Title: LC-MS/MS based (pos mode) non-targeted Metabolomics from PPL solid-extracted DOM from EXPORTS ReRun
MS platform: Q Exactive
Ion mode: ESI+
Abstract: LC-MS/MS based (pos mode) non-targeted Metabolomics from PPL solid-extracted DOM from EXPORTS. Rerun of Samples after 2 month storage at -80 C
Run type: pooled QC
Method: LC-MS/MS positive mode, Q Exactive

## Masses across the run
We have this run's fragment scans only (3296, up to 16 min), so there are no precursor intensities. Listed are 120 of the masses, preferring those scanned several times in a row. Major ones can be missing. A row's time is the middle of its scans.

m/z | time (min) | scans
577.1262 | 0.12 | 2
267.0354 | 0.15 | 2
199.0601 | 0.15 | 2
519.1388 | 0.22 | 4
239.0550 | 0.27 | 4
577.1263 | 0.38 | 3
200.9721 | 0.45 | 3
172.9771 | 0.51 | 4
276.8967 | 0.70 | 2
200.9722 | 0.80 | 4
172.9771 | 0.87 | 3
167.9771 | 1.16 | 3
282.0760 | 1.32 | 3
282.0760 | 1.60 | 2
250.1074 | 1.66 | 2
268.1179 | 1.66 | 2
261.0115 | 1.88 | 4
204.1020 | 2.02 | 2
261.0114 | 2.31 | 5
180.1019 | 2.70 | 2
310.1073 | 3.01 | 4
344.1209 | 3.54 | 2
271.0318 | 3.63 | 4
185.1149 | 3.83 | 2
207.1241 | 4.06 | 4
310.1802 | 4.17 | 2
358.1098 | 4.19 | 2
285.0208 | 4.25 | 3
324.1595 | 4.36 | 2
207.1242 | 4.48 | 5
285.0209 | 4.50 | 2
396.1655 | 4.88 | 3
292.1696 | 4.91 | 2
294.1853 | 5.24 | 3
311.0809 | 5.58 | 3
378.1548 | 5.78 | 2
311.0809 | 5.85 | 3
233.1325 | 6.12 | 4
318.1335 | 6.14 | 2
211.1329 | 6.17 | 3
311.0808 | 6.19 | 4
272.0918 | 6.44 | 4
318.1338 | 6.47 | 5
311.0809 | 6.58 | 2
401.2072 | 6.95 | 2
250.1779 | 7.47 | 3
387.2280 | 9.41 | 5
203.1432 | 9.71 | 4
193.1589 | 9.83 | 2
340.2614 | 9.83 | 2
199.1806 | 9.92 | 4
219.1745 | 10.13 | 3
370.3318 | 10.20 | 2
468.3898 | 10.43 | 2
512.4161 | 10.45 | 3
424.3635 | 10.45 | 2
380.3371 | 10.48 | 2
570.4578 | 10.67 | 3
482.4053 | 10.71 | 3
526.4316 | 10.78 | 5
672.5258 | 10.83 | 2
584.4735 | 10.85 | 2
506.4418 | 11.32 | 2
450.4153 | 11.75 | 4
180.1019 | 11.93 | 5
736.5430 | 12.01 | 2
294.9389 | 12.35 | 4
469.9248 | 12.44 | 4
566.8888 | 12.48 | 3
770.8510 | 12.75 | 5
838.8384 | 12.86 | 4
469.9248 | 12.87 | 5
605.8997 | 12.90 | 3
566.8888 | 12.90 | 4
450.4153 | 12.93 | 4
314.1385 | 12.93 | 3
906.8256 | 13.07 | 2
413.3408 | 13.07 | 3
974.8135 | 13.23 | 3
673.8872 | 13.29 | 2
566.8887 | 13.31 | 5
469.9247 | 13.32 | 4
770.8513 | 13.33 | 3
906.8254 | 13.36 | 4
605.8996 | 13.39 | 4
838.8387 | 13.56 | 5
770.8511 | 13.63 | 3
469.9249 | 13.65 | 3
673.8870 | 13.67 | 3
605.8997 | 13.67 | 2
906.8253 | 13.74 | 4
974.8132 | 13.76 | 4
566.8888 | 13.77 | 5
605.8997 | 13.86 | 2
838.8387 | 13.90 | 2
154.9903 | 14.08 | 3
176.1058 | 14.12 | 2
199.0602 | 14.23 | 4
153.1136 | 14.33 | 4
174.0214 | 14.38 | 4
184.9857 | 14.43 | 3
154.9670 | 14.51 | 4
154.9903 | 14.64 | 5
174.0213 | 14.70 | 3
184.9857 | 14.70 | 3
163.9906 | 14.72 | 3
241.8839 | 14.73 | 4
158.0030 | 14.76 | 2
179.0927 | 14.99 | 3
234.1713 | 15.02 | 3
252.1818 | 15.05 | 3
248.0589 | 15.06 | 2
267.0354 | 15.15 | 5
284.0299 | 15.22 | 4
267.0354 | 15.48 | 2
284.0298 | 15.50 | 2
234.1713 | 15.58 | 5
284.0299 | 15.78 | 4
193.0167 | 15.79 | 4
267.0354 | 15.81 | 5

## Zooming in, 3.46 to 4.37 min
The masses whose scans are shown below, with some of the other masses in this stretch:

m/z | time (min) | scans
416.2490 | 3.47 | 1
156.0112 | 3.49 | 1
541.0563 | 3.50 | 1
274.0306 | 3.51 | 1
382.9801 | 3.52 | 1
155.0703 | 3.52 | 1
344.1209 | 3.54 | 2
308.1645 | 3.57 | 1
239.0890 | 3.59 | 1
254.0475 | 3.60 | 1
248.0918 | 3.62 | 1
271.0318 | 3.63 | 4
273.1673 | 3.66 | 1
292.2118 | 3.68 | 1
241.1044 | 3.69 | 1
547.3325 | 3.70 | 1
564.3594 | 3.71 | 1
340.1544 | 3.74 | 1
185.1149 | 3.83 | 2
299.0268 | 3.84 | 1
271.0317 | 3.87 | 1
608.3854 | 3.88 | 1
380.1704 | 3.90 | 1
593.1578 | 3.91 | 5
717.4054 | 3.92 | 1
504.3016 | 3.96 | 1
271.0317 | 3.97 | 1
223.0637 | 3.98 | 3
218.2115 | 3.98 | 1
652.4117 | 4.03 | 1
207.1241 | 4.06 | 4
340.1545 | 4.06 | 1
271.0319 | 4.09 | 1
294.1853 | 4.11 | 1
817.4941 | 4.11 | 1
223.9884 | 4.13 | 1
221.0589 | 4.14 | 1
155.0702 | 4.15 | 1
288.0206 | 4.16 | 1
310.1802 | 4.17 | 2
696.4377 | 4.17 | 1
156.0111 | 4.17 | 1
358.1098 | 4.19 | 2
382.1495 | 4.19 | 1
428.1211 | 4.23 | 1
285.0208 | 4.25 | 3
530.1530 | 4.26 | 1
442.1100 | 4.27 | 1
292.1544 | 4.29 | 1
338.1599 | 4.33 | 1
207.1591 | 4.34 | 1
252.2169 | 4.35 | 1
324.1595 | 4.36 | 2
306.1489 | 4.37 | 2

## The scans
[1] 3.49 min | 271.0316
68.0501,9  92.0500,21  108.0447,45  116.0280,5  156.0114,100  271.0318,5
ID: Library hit: sulfamethizole; C9H10N4O2S2; [M+H]+; c1(N)ccc(S(=O)(=O)Nc2nnc(C)s2)cc1.
Peaks: m/z 68.0501 C4H6N+; m/z 92.0500 C6H6N+; m/z 108.0447 C6H6NO+; m/z 116.0280 C3H6N3S+; m/z 156.0114 C6H6NO2S+; m/z 271.0318 C9H11N4O2S2+ precursor

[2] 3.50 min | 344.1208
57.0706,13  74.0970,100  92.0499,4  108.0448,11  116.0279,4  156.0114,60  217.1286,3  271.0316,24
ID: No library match. No confident formula.

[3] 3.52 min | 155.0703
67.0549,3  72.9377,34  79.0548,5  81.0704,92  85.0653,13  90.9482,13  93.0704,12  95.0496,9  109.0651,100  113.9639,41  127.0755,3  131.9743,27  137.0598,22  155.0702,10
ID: The ion is C8H11O3+. May be an in-source fragment.
Peaks: m/z 79.0548 C6H7+; m/z 81.0704 C6H9+; m/z 85.0653 C5H9O+; m/z 93.0704 C7H9+; m/z 95.0496 C6H7O+; m/z 109.0651 C7H9O+; m/z 137.0598 C8H9O2+; m/z 155.0702 C8H11O3+ precursor

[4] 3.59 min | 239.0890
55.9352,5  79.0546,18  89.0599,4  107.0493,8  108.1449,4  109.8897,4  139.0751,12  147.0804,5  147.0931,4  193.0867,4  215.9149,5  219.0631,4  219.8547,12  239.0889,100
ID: The ion is C10H16NaO5+. Another ion of the same compound would help confirm this.

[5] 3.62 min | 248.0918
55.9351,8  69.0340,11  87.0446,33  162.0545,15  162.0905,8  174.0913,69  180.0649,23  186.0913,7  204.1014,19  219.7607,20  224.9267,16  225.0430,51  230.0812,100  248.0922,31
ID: Best ion formula, uncertain: C13H14NO4+.
Peaks: m/z 69.0340 C4H5O+; m/z 87.0446 C4H7O2+; m/z 162.0545 C9H8NO2+; m/z 174.0913 C11H12NO+; m/z 186.0913 C12H12NO+; m/z 230.0812 C13H12NO3+; m/z 248.0922 C13H14NO4+ precursor

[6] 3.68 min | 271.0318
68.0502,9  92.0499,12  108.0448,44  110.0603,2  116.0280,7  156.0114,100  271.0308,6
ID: [M+H]+ of sulfamethizole (C9H10N4O2S2); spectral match. Cc1nnc(NS(=O)(=O)c2ccc(N)cc2)s1.
Peaks: m/z 68.0502 C4H6N+; m/z 92.0499 C6H6N+; m/z 108.0448 C6H6NO+; m/z 110.0603 C6H8NO+; m/z 116.0280 C3H6N3S+; m/z 156.0114 C6H6NO2S+; m/z 271.0308 C9H11N4O2S2+ precursor

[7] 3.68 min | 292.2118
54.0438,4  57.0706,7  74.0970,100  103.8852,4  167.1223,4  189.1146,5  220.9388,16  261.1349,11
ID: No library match. Tentative formulas, best first: C14H30NO5+, score 0.49.

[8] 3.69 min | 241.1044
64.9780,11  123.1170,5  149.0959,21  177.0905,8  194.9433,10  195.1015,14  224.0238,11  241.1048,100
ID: Best ion formula, uncertain: C10H18NaO5+. Another ion of the same compound would help confirm this.

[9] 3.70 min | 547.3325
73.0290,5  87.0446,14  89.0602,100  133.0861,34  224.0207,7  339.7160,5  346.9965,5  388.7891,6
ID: Likely dodecaethylene glycol, OCCOCCOCCOCCOCCOCCOCCOCCOCCOCCOCCOCCO (C24H50O13, [M+H]+).
Peaks: m/z 73.0290 C3H5O2+; m/z 87.0446 C4H7O2+; m/z 89.0602 C4H9O2+; m/z 133.0861 C6H13O3+
Candidates for C24H50O13 [M+H]+, with the chance of each: dodecaethylene glycol, OCCOCCOCCOCCOCCOCCOCCOCCOCCOCCOCCOCCO 0.82; something else 0.18

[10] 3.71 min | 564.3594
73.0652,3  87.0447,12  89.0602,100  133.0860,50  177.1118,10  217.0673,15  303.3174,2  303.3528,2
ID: Appears at about the same time as scan 9, and the two masses fit one molecule, C24H50O13, as [M+H]+ there and [M+NH4]+ here. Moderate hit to dodecaethylene glycol, OCCOCCOCCOCCOCCOCCOCCOCCOCCOCCOCCOCCO; C24H50O13 as [M+NH4]+. The formula is firmer than the structure.
Peaks: m/z 73.0652 C4H9O+; m/z 87.0447 C4H7O2+; m/z 89.0602 C4H9O2+; m/z 133.0860 C6H13O3+; m/z 177.1118 C8H17O4+

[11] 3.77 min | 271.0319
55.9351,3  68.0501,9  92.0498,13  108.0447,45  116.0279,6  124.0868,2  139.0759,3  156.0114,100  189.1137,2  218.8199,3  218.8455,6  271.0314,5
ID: Neutral formula C9H10N4O2S2 ([M+H]+); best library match sulfamethizole, SMILES Cc1nnc(NS(=O)(=O)c2ccc(N)cc2)s1.
Peaks: m/z 68.0501 C4H6N+; m/z 92.0498 C6H6N+; m/z 108.0447 C6H6NO+; m/z 116.0279 C3H6N3S+; m/z 156.0114 C6H6NO2S+; m/z 271.0314 C9H11N4O2S2+ precursor

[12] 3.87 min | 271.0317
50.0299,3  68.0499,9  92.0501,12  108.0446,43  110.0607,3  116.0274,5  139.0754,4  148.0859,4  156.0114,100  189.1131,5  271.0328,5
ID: sulfamethizole, C9H10N4O2S2, [M+H]+, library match (level 2). SMILES Cc1nnc(NS(=O)(=O)c2ccc(N)cc2)s1.
Peaks: m/z 68.0499 C4H6N+; m/z 92.0501 C6H6N+; m/z 108.0446 C6H6NO+; m/z 110.0607 C6H8NO+; m/z 116.0274 C3H6N3S+; m/z 156.0114 C6H6NO2S+; m/z 271.0328 C9H11N4O2S2+ precursor

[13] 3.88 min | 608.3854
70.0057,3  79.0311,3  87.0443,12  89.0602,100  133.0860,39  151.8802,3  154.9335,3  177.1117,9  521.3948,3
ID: HO-PEG13-OH, OCCOCCOCCOCCOCCOCCOCCOCCOCCOCCOCCOCCOCCO; C26H54O14, [M+NH4]+. No standard was run.
Peaks: m/z 87.0443 C4H7O2+; m/z 89.0602 C4H9O2+; m/z 133.0860 C6H13O3+
Candidates for C26H54O14 [M+NH4]+, with the chance of each: HO-PEG13-OH, OCCOCCOCCOCCOCCOCCOCCOCCOCCOCCOCCOCCOCCO 0.96; something else 0.04

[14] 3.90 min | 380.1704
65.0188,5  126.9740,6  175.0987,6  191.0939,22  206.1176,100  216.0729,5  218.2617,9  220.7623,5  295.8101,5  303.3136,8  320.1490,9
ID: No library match. Tentative formulas, best first: C19H26NO7+, score 0.40.

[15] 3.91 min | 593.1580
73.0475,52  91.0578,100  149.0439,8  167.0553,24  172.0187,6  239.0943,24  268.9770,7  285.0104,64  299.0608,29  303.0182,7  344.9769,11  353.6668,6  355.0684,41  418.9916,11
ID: Reads as siloxane background ion.

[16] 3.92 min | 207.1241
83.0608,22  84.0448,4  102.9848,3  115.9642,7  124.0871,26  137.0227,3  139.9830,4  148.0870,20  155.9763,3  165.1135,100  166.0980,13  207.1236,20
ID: The ion is C10H15N4O+.
Peaks: m/z 83.0608 C4H7N2+; m/z 84.0448 C4H6NO+; m/z 124.0871 C6H10N3+; m/z 148.0870 C8H10N3+; m/z 165.1135 C8H13N4+; m/z 166.0980 C8H12N3O+; m/z 207.1236 C10H15N4O+ precursor

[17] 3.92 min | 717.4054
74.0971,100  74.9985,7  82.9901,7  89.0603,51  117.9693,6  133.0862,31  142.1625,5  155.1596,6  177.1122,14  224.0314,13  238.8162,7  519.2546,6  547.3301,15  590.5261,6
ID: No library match. No confident formula.

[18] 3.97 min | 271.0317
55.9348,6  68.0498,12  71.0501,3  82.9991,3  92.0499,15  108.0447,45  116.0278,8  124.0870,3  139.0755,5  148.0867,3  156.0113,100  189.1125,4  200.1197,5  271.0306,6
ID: sulfamethizole, C9H10N4O2S2, [M+H]+, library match (level 2). SMILES c1(N)ccc(S(=O)(=O)Nc2nnc(C)s2)cc1.
Peaks: m/z 68.0498 C4H6N+; m/z 92.0499 C6H6N+; m/z 108.0447 C6H6NO+; m/z 116.0278 C3H6N3S+; m/z 156.0113 C6H6NO2S+; m/z 271.0306 C9H11N4O2S2+ precursor

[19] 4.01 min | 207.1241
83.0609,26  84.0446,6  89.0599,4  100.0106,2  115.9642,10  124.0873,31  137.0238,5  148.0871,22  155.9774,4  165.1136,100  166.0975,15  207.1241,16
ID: The ion is C10H15N4O+.
Peaks: m/z 83.0609 C4H7N2+; m/z 84.0446 C4H6NO+; m/z 124.0873 C6H10N3+; m/z 148.0871 C8H10N3+; m/z 165.1136 C8H13N4+; m/z 166.0975 C8H12N3O+; m/z 207.1241 C10H15N4O+ precursor

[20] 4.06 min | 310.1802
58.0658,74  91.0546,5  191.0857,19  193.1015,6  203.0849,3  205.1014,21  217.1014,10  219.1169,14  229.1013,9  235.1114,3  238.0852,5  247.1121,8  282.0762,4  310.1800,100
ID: The ion is C20H24NO2+.
Peaks: m/z 58.0658 C3H8N+; m/z 91.0546 C7H7+; m/z 191.0857 C15H11+; m/z 193.1015 C15H13+; m/z 205.1014 C16H13+; m/z 217.1014 C17H13+; m/z 219.1169 C17H15+; m/z 229.1013 C18H13+; m/z 247.1121 C18H15O+; m/z 310.1800 C20H24NO2+ precursor

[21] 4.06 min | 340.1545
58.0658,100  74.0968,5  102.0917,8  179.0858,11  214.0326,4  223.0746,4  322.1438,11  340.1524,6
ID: The ion is C20H22NO4+.
Peaks: m/z 58.0658 C3H8N+; m/z 74.0968 C4H12N+; m/z 102.0917 C5H12NO+; m/z 179.0858 C14H11+; m/z 322.1438 C20H20NO3+; m/z 340.1524 C20H22NO4+ precursor

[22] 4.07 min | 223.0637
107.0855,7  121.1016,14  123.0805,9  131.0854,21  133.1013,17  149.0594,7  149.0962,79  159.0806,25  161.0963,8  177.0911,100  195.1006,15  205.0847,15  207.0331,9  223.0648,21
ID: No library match. No confident formula.

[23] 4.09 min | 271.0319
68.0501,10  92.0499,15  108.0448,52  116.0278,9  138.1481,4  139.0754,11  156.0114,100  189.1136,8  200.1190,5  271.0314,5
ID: Level 2: sulfamethizole | C9H10N4O2S2 | [M+H]+ | Cc1nnc(NS(=O)(=O)c2ccc(N)cc2)s1.
Peaks: m/z 68.0501 C4H6N+; m/z 92.0499 C6H6N+; m/z 108.0448 C6H6NO+; m/z 116.0278 C3H6N3S+; m/z 156.0114 C6H6NO2S+; m/z 271.0314 C9H11N4O2S2+ precursor

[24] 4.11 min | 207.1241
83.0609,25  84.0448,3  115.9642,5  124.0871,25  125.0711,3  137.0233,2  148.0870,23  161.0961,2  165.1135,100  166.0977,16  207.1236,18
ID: The ion is C10H15N4O+.
Peaks: m/z 83.0609 C4H7N2+; m/z 124.0871 C6H10N3+; m/z 148.0870 C8H10N3+; m/z 165.1135 C8H13N4+; m/z 166.0977 C8H12N3O+; m/z 207.1236 C10H15N4O+ precursor

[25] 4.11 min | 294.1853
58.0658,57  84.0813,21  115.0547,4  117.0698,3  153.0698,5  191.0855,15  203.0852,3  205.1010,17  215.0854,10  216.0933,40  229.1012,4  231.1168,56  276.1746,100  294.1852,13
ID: Likely E-10-Hydroxyamitriptyline, CN(C)CCC=C1c2ccccc2CC(O)c2ccccc21 (C20H23NO, [M+H]+). Class: Dibenzocycloheptenes.
Peaks: m/z 58.0658 C3H8N+ dimethyliminium; m/z 84.0813 C5H10N+; m/z 115.0547 C9H7+; m/z 153.0698 C12H9+; m/z 191.0855 C15H11+; m/z 205.1010 C16H13+; m/z 216.0933 C17H12+•; m/z 231.1168 C18H15+; m/z 276.1746 C20H22N+; m/z 294.1852 C20H24NO+ precursor
Candidates for C20H23NO [M+H]+, with the chance of each: E-10-Hydroxyamitriptyline, CN(C)CCC=C1c2ccccc2CC(O)c2ccccc21 0.72; CN(C)CCCC1(O)c2ccccc2C=Cc2ccccc21 0.05; something else 0.23

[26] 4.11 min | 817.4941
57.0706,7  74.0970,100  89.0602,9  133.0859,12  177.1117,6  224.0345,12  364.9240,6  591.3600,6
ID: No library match. No confident formula.

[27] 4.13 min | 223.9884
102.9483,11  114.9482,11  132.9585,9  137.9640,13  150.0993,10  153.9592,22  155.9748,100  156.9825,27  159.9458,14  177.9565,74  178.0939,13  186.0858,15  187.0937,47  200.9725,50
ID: Reads as inorganic or metal-containing ion.

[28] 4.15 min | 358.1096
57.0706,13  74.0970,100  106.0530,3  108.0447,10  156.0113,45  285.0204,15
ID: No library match. No confident formula.

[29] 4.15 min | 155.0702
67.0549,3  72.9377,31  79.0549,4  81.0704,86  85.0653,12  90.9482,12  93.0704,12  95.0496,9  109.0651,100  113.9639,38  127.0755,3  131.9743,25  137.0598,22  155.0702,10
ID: The ion is C8H11O3+. May be an in-source fragment.
Peaks: m/z 79.0549 C6H7+; m/z 81.0704 C6H9+; m/z 85.0653 C5H9O+; m/z 93.0704 C7H9+; m/z 95.0496 C6H7O+; m/z 109.0651 C7H9O+; m/z 137.0598 C8H9O2+; m/z 155.0702 C8H11O3+ precursor

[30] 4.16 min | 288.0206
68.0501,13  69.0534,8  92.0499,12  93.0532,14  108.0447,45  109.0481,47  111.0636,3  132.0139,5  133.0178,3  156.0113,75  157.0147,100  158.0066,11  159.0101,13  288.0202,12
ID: The ion is C10H11ClN3O3S+.
Peaks: m/z 68.0501 C4H6N+; m/z 92.0499 C6H6N+; m/z 108.0447 C6H6NO+; m/z 156.0113 C6H6NO2S+; m/z 159.0101 C4H5N3O2S+•; m/z 288.0202 C10H11ClN3O3S+ precursor

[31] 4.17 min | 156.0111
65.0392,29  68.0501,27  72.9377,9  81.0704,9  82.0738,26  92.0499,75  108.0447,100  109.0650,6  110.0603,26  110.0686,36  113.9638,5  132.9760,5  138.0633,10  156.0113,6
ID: Best ion formula, uncertain: C6H6NO2S+. This spectrum alone may not be enough to confirm it.
Peaks: m/z 65.0392 C5H5+; m/z 68.0501 C4H6N+; m/z 92.0499 C6H6N+; m/z 108.0447 C6H6NO+; m/z 113.9638 C3NO2S+; m/z 156.0113 C6H6NO2S+ precursor

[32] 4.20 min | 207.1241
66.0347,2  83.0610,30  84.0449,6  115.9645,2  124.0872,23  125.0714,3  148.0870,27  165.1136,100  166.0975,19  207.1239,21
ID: The ion is C10H15N4O+.
Peaks: m/z 83.0610 C4H7N2+; m/z 84.0449 C4H6NO+; m/z 124.0872 C6H10N3+; m/z 148.0870 C8H10N3+; m/z 165.1136 C8H13N4+; m/z 166.0975 C8H12N3O+; m/z 207.1239 C10H15N4O+ precursor

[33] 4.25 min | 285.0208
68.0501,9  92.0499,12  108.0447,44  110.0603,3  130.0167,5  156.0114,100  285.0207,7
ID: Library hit: Sulfachloropyridazine; C10H9ClN4O2S; [M+H]+; Nc1ccc(S(=O)(=O)Nc2ccc(Cl)nn2)cc1.
Peaks: m/z 68.0501 C4H6N+; m/z 92.0499 C6H6N+; m/z 108.0447 C6H6NO+; m/z 110.0603 C6H8NO+; m/z 130.0167 C4H5ClN3+; m/z 156.0114 C6H6NO2S+; m/z 285.0207 C10H10ClN4O2S+ precursor

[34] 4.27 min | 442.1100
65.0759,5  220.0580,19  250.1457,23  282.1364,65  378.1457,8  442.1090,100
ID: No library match. No confident formula.

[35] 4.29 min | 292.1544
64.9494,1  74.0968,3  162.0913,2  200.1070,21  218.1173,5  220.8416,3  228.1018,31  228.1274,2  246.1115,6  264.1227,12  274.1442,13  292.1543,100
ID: Ion C16H22NO4+, likely [M+H]+ of C16H21NO4; structure open.
Peaks: m/z 74.0968 C4H12N+; m/z 162.0913 C10H12NO+; m/z 200.1070 C13H14NO+; m/z 228.1018 C14H14NO2+; m/z 274.1442 C16H20NO3+; m/z 292.1543 C16H22NO4+ precursor

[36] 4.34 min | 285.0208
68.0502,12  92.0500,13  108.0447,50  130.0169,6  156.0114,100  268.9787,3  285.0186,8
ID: Level 2: Sulfachloropyridazine | C10H9ClN4O2S | [M+H]+ | Nc1ccc(S(=O)(=O)Nc2ccc(Cl)nn2)cc1 Could also be Sulfaclozine (Nc1ccc(S(=O)(=O)Nc2cncc(Cl)n2)cc1).
Peaks: m/z 68.0502 C4H6N+; m/z 92.0500 C6H6N+; m/z 108.0447 C6H6NO+; m/z 130.0169 C4H5ClN3+; m/z 156.0114 C6H6NO2S+; m/z 285.0186 C10H10ClN4O2S+ precursor

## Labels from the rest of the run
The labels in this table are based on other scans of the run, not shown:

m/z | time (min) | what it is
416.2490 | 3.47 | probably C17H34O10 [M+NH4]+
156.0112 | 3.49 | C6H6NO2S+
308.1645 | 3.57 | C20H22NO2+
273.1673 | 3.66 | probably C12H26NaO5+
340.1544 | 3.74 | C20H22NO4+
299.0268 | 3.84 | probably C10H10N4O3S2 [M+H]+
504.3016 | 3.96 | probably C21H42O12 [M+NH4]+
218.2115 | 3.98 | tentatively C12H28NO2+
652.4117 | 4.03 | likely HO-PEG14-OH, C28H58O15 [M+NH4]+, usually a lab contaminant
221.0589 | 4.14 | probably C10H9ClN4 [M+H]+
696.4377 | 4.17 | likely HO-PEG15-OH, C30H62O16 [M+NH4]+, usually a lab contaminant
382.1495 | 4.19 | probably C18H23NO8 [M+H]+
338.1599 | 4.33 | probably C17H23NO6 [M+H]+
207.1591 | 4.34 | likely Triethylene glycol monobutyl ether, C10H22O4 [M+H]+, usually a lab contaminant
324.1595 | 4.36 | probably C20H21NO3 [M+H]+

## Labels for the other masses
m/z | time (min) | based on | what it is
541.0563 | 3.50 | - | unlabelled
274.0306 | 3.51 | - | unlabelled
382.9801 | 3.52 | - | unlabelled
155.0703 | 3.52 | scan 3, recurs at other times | C8H11O3+ (perhaps background, or a peak's tail)
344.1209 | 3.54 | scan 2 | unlabelled
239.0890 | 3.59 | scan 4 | probably C10H16NaO5+
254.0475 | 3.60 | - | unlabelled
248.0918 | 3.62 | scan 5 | tentatively C13H14NO4+
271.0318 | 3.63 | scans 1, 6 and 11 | putatively sulfamethizole, C9H10N4O2S2 [M+H]+, often an added standard
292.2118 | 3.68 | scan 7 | unlabelled
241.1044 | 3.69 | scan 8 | tentatively C10H18NaO5+
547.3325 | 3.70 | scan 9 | likely dodecaethylene glycol, C24H50O13 [M+H]+, usually a lab contaminant
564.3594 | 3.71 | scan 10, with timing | probably [M+NH4]+ of the molecule that gives 547.3325 (likely dodecaethylene glycol), usually a lab contaminant
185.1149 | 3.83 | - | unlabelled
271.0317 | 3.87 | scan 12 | putatively sulfamethizole, C9H10N4O2S2 [M+H]+, often an added standard
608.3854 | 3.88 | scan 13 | HO-PEG13-OH, C26H54O14 [M+NH4]+, usually a lab contaminant
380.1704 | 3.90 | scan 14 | unlabelled
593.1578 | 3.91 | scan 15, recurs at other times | probably a siloxane background ion (perhaps background, or a peak's tail)
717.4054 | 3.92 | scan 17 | unlabelled
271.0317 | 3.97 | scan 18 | putatively sulfamethizole, C9H10N4O2S2 [M+H]+, often an added standard
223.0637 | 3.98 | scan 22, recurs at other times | unlabelled (perhaps background, or a peak's tail)
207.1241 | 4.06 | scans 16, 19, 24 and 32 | C10H15N4O+
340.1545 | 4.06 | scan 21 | C20H22NO4+
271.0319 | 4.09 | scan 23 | putatively sulfamethizole, C9H10N4O2S2 [M+H]+, often an added standard
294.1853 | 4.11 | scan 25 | likely E-10-Hydroxyamitriptyline, C20H23NO [M+H]+
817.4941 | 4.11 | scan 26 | unlabelled
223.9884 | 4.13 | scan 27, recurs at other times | probably an inorganic or metal-containing ion (perhaps background, or a peak's tail)
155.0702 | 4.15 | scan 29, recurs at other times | C8H11O3+ (perhaps background, or a peak's tail)
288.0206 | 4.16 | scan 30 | C10H11ClN3O3S+
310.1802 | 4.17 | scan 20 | C20H24NO2+
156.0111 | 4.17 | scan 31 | tentatively C6H6NO2S+
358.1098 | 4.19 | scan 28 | unlabelled
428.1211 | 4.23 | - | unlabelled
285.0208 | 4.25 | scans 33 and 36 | putatively Sulfachloropyridazine, C10H9ClN4O2S [M+H]+, often an added standard
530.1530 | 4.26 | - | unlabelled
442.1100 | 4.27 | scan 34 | unlabelled
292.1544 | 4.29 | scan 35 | probably C16H21NO4 [M+H]+
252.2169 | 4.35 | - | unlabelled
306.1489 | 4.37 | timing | probably [M+H-H2O]+ of the molecule that gives 324.1595 (C20H21NO3)

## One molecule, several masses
- At 3.70 min, 2 masses probably come from one molecule, likely dodecaethylene glycol (C24H50O13), usually a lab contaminant: 547.3325 [M+H]+ and 564.3594 [M+NH4]+.
- At 4.36 min, 2 masses probably come from one molecule, C20H21NO3: 324.1595 [M+H]+ and 306.1489 [M+H-H2O]+.